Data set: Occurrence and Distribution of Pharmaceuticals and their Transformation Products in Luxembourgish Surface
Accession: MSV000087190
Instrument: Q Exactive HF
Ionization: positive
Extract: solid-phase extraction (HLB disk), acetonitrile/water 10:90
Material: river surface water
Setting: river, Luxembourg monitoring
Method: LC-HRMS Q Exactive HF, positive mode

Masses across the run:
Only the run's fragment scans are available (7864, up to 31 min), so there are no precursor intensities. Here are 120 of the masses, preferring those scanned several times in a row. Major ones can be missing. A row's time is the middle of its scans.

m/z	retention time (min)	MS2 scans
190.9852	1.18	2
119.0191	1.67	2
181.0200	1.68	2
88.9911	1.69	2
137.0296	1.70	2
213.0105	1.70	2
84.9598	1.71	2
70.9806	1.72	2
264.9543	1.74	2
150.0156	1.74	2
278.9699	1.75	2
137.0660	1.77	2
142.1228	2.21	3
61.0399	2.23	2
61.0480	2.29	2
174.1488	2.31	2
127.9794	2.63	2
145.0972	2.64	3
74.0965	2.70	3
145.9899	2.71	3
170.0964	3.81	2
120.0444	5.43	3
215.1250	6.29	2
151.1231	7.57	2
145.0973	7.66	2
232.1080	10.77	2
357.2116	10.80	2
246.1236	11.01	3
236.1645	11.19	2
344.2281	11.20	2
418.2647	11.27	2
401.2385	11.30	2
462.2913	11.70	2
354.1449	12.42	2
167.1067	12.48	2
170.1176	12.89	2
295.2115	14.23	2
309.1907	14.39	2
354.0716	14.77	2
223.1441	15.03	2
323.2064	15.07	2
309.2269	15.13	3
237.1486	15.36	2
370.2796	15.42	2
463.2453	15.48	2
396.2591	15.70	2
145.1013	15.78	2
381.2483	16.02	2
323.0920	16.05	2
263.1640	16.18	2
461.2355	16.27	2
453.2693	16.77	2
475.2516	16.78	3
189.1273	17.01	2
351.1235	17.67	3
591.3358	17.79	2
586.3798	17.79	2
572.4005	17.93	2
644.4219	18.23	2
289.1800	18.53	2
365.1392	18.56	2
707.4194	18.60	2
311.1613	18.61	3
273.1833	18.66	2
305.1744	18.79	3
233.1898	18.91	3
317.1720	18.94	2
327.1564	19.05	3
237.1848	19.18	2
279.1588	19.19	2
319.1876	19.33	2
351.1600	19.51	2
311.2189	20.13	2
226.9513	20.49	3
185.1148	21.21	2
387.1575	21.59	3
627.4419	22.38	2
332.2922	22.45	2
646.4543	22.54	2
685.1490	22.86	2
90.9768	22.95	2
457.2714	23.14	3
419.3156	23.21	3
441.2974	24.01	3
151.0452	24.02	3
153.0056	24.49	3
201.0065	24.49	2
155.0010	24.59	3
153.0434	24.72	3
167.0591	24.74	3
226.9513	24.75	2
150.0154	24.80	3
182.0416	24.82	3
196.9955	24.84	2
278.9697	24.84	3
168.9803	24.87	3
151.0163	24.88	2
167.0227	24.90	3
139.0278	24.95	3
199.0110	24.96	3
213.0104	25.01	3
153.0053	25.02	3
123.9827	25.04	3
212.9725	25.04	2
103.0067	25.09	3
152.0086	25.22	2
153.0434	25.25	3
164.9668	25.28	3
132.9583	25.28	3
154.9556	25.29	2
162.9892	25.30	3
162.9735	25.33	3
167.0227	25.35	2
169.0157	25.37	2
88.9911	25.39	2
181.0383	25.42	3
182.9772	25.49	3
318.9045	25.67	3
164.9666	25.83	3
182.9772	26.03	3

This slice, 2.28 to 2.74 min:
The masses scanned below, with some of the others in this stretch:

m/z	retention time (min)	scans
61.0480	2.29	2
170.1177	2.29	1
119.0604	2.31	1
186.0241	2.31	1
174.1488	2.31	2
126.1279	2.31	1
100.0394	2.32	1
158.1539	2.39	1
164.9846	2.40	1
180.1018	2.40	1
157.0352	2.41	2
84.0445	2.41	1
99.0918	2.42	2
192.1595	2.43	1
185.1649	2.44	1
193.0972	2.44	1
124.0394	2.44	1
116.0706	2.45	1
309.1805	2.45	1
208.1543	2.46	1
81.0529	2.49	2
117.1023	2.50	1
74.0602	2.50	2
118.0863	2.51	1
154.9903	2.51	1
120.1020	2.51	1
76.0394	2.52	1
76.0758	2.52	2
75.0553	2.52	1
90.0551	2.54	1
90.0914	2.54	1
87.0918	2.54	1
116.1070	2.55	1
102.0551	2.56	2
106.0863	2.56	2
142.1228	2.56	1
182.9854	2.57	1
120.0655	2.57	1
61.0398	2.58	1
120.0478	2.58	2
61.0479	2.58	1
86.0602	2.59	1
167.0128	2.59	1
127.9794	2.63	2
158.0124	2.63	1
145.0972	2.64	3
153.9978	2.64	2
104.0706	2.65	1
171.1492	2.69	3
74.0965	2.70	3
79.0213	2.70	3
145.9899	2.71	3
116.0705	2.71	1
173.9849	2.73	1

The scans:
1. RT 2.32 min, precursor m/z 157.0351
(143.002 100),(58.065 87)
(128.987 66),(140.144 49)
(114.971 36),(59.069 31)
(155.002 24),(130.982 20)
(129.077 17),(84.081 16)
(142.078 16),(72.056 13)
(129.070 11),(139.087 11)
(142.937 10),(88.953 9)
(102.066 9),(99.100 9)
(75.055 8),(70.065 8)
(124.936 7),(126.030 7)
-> No formula scored well. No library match.

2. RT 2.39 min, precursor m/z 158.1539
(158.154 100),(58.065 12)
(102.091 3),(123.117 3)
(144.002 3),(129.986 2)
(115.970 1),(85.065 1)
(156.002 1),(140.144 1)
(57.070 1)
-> Tentatively 2,2,6,6-Tetramethyl-4-piperidinol, CC1(C)CC(O)CC(C)(C)N1 (C9H19NO, [M+H]+). (p = 0.64).
Peaks: m/z 57.070 C4H9+; m/z 58.065 C3H8N+; m/z 85.065 C5H9O+ (C4H11N lost); m/z 102.091 C5H12NO+ (C4H8 lost); m/z 123.117 C9H15+ (H2O + NH3 lost); m/z 140.144 C9H18N+ (H2O lost); m/z 158.154 precursor
Ranked candidates for C9H19NO [M+H]+: 2,2,6,6-Tetramethyl-4-piperidinol, CC1(C)CC(O)CC(C)(C)N1 (0.64); 6-ethyl-2,2-dimethylpiperidin-4-ol, CCC1CC(O)CC(C)(C)N1 (0.05); something else (0.31)

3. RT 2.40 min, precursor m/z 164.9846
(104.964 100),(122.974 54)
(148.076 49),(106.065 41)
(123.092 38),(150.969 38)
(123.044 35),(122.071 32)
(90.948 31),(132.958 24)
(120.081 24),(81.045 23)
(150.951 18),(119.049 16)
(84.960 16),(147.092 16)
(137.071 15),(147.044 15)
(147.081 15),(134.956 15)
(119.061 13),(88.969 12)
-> Probably not a sample metabolite as such: iron adduct ion, FeC3H9O4+. (p = 0.97)

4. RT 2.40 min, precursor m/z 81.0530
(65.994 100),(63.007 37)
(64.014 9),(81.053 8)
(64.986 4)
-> Best ion formula, uncertain: C5H6N+. The selected precursor is its M+1 isotope peak.

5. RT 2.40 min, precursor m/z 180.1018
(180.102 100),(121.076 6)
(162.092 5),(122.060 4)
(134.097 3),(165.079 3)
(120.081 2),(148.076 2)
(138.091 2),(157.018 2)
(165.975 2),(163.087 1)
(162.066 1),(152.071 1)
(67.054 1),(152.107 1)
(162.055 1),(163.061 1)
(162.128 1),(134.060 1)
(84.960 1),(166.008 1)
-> C10H14NO2+; most likely C10H13NO2 as [M+H]+. No structure assigned. (p = 0.74).
Peaks: m/z 67.054 C5H7+; m/z 120.081 C8H10N+ (C2H4O2 lost); m/z 122.060 C7H8NO+ (C3H6O lost); m/z 134.060 C8H8NO+ (C2H6O lost); m/z 134.097 C9H12N+ (CH2O2 lost); m/z 138.091 C8H12NO+ (C2H2O lost); m/z 148.076 C9H10NO+ (CH4O lost); m/z 152.071 C8H10NO2+ (C2H4 lost); m/z 152.107 C9H14NO+ (CO lost); m/z 162.092 C10H12NO+ (H2O lost); m/z 165.079 C9H11NO2+•; m/z 180.102 precursor

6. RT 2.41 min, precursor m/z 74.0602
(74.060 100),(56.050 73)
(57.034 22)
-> C3H8NO+; most likely C3H7NO as [M+H]+. No structure assigned. A better scan would help confirm this. (p = 0.85).
Peaks: m/z 56.050 C3H6N+ (H2O lost); m/z 57.034 C3H5O+ (NH3 lost); m/z 74.060 precursor
Ranked candidates for C3H7NO [M+H]+: Aminoacetone, CC(=O)CN (0.46); something else (0.54)

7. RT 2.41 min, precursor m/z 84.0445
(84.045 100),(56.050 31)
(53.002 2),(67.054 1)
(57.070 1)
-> C4H6NO+; most likely C4H5NO as [M+H]+. No structure assigned. A better scan would help confirm this. (p = 0.75).
Peaks: m/z 53.002 C3HO+ (CH5N lost); m/z 56.050 C3H6N+ (CO lost); m/z 84.045 precursor

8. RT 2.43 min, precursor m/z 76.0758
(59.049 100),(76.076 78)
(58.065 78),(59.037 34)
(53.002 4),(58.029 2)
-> C3H10NO+; most likely C3H9NO as [M+H]+. No structure assigned. (p = 1.00). Class: Organonitrogen compounds.
Peaks: m/z 58.065 C3H8N+ (H2O lost); m/z 59.049 C3H7O+ (NH3 lost); m/z 76.076 precursor
Ranked candidates for C3H9NO [M+H]+: Alaninol, CC(N)CO (0.19); 3-Amino-1-propanol, NCCCO (0.06); 1-Amino-2-propanol, CC(O)CN (0.04); something else (0.71)

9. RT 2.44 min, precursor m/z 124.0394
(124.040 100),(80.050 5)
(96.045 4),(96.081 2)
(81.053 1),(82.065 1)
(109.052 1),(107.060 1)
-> Likely nicotinic acid, O=C(O)c1cccnc1 (C6H5NO2, [M+H]+). (p = 0.84).
Peaks: m/z 80.050 C5H6N+ (CO2 lost); m/z 96.045 C5H6NO+ (CO lost); m/z 124.040 precursor
Ranked candidates for C6H5NO2 [M+H]+: nicotinic acid, O=C(O)c1cccnc1 (0.84); something else (0.16)

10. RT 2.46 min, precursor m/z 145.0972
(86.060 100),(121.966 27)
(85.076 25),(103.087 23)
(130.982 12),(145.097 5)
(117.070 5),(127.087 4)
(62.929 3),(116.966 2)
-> C6H13N2O2+; most likely C6H12N2O2 as [M+H]+. No structure assigned. (p = 0.95).
Peaks: m/z 85.076 C4H9N2+ (C2H4O2 lost); m/z 86.060 C4H8NO+ (C2H5NO lost); m/z 103.087 C4H11N2O+ (C2H2O lost); m/z 145.097 precursor
Ranked candidates for C6H12N2O2 [M+H]+: N,N'-Diacetylethylenediamine, CC(=O)NCCNC(C)=O (0.49); something else (0.51)

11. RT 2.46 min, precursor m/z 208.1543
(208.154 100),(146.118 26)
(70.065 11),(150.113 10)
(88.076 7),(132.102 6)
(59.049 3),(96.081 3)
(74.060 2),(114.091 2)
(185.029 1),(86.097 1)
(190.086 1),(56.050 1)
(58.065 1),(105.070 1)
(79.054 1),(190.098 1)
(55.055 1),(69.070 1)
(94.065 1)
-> The ion is C9H22NO4+. (p = 1.00).
Peaks: m/z 59.049 C3H7O+; m/z 70.065 C4H8N+; m/z 74.060 C3H8NO+; m/z 86.097 C5H12N+; m/z 88.076 C4H10NO+; m/z 96.081 C6H10N+; m/z 114.091 C6H12NO+; m/z 132.102 C6H14NO2+ (C3H8O2 lost); m/z 146.118 C7H16NO2+ (C2H6O2 lost); m/z 150.113 C6H16NO3+ (C3H6O lost); m/z 208.154 precursor
Ranked candidates for C9H22NO4 [M]+: tris(2-hydroxyethyl)-(2-hydroxypropyl)azanium, CC(O)C[N+](CCO)(CCO)CCO (0.19); something else (0.81)

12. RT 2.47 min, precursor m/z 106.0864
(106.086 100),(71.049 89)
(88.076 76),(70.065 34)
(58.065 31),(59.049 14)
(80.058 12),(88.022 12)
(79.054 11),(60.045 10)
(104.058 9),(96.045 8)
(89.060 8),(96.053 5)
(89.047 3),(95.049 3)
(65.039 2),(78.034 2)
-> C4H12NO2+; most likely C4H11NO2 as [M+H]+. No structure assigned. (p = 0.99).
Peaks: m/z 58.065 C3H8N+ (CH4O2 lost); m/z 59.049 C3H7O+ (CH5NO lost); m/z 60.045 C2H6NO+ (C2H6O lost); m/z 70.065 C4H8N+ (2 H2O lost); m/z 71.049 C4H7O+ (H2O + NH3 lost); m/z 88.076 C4H10NO+ (H2O lost); m/z 89.060 C4H9O2+ (NH3 lost); m/z 106.086 precursor
Ranked candidates for C4H11NO2 [M+H]+: 2-Amino-2-methyl-1,3-propanediol, CC(N)(CO)CO (0.45); Threoninol, CC(O)C(N)CO (0.03); something else (0.52)

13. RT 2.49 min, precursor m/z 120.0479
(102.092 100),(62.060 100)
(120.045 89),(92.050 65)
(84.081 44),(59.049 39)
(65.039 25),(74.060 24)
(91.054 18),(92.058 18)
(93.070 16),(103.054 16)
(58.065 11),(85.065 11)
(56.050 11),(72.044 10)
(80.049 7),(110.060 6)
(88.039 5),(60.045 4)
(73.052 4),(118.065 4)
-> Fragments with one fitting formula: 74.060 C3H8NO+, 72.044 C3H6NO+, 62.060 C2H8NO+, 59.049 C3H7O+, 58.065 C3H8N+, 56.050 C3H6N+. No formula scored well. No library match.

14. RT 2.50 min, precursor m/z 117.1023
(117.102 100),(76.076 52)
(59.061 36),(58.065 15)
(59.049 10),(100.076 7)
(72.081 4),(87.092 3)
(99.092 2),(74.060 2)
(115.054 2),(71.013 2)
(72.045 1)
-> The ion is C5H13N2O+. (p = 1.00).
Peaks: m/z 58.065 C3H8N+ (C2H5NO lost); m/z 59.049 C3H7O+ (C2H6N2 lost); m/z 59.061 C2H7N2+ (C3H6O lost); m/z 72.081 C4H10N+ (CH3NO lost); m/z 76.076 C3H10NO+ (C2H3N lost); m/z 87.092 C4H11N2+ (CH2O lost); m/z 99.092 C5H11N2+ (H2O lost); m/z 100.076 C5H10NO+ (NH3 lost); m/z 117.102 precursor

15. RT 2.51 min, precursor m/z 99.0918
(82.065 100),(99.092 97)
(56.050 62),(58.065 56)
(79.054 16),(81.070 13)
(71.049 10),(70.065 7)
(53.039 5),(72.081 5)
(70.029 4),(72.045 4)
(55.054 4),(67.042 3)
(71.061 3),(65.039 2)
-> The ion is C5H11N2+. (p = 1.00).
Peaks: m/z 53.039 C4H5+ (CH6N2 lost); m/z 56.050 C3H6N+ (C2H5N lost); m/z 58.065 C3H8N+ (C2H3N lost); m/z 70.065 C4H8N+ (CH3N lost); m/z 72.081 C4H10N+ (HCN lost); m/z 82.065 C5H8N+ (NH3 lost); m/z 99.092 precursor

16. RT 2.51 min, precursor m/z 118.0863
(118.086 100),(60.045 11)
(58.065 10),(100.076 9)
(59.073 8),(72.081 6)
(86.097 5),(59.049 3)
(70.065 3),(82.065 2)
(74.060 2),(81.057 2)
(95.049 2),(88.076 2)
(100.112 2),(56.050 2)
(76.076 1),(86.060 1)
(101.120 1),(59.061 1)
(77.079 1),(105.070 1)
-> The ion is C5H12NO2+. (p = 0.99).
Peaks: m/z 56.050 C3H6N+ (C2H6O2 lost); m/z 58.065 C3H8N+ (C2H4O2 lost); m/z 59.049 C3H7O+ (C2H5NO lost); m/z 60.045 C2H6NO+ (C3H6O lost); m/z 70.065 C4H8N+ (CH4O2 lost); m/z 72.081 C4H10N+ (CH2O2 lost); m/z 74.060 C3H8NO+ (C2H4O lost); m/z 76.076 C3H10NO+ (C2H2O lost); m/z 82.065 C5H8N+ (2 H2O lost); m/z 86.060 C4H8NO+ (CH4O lost); m/z 88.076 C4H10NO+ (CH2O lost); m/z 100.076 C5H10NO+ (H2O lost); m/z 118.086 precursor

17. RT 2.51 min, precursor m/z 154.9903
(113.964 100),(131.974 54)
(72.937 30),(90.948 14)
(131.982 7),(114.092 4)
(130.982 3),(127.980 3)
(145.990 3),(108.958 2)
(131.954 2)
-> Reads as inorganic or metal-containing ion. (p = 0.80)

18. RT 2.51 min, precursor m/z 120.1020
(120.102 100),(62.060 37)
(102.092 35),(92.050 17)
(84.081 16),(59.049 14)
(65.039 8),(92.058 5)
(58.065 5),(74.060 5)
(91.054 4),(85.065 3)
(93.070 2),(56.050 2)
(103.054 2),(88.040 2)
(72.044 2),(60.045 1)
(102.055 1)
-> C5H14NO2+; most likely C5H13NO2 as [M+H]+. No structure assigned. (p = 0.99). Class: Organonitrogen compounds.
Peaks: m/z 56.050 C3H6N+; m/z 58.065 C3H8N+ (C2H6O2 lost); m/z 59.049 C3H7O+ (C2H7NO lost); m/z 62.060 C2H8NO+ (C3H6O lost); m/z 72.044 C3H6NO+; m/z 74.060 C3H8NO+ (C2H6O lost); m/z 84.081 C5H10N+ (2 H2O lost); m/z 85.065 C5H9O+ (H2O + NH3 lost); m/z 102.092 C5H12NO+ (H2O lost); m/z 120.102 precursor
Ranked candidates for C5H13NO2 [M+H]+: 2-(2-hydroxyethylamino)propan-1-ol, CC(CO)NCCO (0.41); 1-(2-hydroxyethylamino)propan-1-ol, CCC(O)NCCO (0.03); something else (0.56)

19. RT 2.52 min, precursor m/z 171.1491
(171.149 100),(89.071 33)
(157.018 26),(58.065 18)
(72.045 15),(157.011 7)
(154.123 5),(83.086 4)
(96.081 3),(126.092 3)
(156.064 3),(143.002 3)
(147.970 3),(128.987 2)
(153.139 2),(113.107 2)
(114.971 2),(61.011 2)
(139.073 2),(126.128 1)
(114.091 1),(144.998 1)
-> C9H19N2O+; most likely C9H18N2O as [M+H]+. No structure assigned. (p = 0.95).
Peaks: m/z 58.065 C3H8N+; m/z 72.045 C3H6NO+ (C6H13N lost); m/z 83.086 C6H11+ (C3H8N2O lost); m/z 89.071 C3H9N2O+ (C6H10 lost); m/z 96.081 C6H10N+ (C3H9NO lost); m/z 113.107 C6H13N2+ (C3H6O lost); m/z 114.091 C6H12NO+ (C3H7N lost); m/z 126.092 C7H12NO+ (C2H7N lost); m/z 126.128 C8H16N+ (CH3NO lost); m/z 153.139 C9H17N2+ (H2O lost); m/z 154.123 C9H16NO+ (NH3 lost); m/z 171.149 precursor

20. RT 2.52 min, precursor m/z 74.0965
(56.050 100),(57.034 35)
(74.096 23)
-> The ion is C4H12N+.

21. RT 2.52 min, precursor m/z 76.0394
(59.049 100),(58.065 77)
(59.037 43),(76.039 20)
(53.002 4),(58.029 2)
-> The ion is C2H6NO2+. Much of the strong signal is not assigned to this ion.

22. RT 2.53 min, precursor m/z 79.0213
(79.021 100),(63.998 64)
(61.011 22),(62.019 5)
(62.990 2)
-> [M+H]+ of C2H6OS: Dimethyl sulfoxide, C[S+](C)[O-]. (p = 0.90).
Peaks: m/z 61.011 C2H5S+ (H2O lost); m/z 79.021 precursor
Ranked candidates for C2H6OS [M+H]+: Dimethyl sulfoxide, C[S+](C)[O-] (0.90); something else (0.10)

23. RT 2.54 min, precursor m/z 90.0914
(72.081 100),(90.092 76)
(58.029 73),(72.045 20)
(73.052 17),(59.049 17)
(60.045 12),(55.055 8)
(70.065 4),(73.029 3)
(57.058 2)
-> The ion is C4H12NO+. Another ion of the same compound would help confirm this. (p = 0.97).
Peaks: m/z 55.055 C4H7+ (H2O + NH3 lost); m/z 59.049 C3H7O+ (CH5N lost); m/z 90.092 precursor

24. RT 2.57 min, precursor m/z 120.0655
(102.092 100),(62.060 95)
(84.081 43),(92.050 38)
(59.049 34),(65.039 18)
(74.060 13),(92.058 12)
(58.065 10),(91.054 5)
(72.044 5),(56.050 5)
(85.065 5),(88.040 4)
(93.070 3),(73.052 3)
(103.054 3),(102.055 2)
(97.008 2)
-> Precursor loses CH2O2 to 74.060. Fragments with one fitting formula: 74.060 C3H8NO+, 72.044 C3H6NO+, 62.060 C2H8NO+, 59.049 C3H7O+, 58.065 C3H8N+. No formula scored well. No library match.

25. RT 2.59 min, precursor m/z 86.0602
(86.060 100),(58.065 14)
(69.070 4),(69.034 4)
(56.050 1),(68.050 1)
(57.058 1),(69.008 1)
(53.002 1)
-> The ion is C4H8NO+. (p = 1.00).
Peaks: m/z 56.050 C3H6N+ (CH2O lost); m/z 58.065 C3H8N+ (CO lost); m/z 68.050 C4H6N+ (H2O lost); m/z 69.034 C4H5O+ (NH3 lost); m/z 86.060 precursor

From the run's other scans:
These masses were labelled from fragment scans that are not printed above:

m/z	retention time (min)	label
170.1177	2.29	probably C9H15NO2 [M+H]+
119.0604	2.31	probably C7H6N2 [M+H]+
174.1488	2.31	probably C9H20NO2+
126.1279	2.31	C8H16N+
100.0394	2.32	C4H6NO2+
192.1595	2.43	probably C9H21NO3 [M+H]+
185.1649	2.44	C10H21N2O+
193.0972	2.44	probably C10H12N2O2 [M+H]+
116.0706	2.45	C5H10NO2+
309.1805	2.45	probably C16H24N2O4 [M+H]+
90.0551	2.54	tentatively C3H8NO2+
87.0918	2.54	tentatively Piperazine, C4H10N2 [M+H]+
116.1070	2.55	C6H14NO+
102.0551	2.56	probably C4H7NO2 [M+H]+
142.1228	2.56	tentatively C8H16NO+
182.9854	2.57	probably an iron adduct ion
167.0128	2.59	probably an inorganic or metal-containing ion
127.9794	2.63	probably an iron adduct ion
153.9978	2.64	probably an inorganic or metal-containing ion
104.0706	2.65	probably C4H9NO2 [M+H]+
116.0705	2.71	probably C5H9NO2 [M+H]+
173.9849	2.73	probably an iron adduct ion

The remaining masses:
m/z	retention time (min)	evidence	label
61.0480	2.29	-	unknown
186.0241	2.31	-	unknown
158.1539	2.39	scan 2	tentatively 2,2,6,6-Tetramethyl-4-piperidinol, C9H19NO [M+H]+, usually a lab contaminant
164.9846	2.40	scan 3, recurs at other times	probably an iron adduct ion (perhaps background, or a peak's tail)
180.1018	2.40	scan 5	probably C10H13NO2 [M+H]+
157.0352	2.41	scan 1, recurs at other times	unknown (perhaps background, or a peak's tail)
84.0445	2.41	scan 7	probably C4H5NO [M+H]+
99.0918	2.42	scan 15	C5H11N2+
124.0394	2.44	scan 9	likely nicotinic acid, C6H5NO2 [M+H]+
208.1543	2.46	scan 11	C9H22NO4+
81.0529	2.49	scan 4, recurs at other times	perhaps an isotope peak of C5H6N+ (perhaps background, or a peak's tail)
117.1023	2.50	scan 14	C5H13N2O+
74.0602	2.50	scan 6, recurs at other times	probably C3H7NO [M+H]+ (perhaps background, or a peak's tail)
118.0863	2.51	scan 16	C5H12NO2+
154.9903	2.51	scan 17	probably an inorganic or metal-containing ion
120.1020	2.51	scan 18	probably C5H13NO2 [M+H]+
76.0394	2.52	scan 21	probably C2H6NO2+ (the spectrum may be mixed)
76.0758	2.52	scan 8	probably C3H9NO [M+H]+
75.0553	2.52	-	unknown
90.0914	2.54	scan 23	probably C4H12NO+
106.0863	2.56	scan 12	probably C4H11NO2 [M+H]+
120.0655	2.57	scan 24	unknown
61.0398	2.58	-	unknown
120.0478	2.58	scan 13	unknown
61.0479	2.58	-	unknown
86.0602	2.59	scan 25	C4H8NO+
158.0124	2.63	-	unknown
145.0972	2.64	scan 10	probably C6H12N2O2 [M+H]+
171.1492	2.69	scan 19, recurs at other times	probably C9H18N2O [M+H]+ (perhaps background, or a peak's tail)
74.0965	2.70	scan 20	probably C4H12N+
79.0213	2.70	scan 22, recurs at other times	Dimethyl sulfoxide, C2H6OS [M+H]+, usually a lab contaminant (perhaps background, or a peak's tail)
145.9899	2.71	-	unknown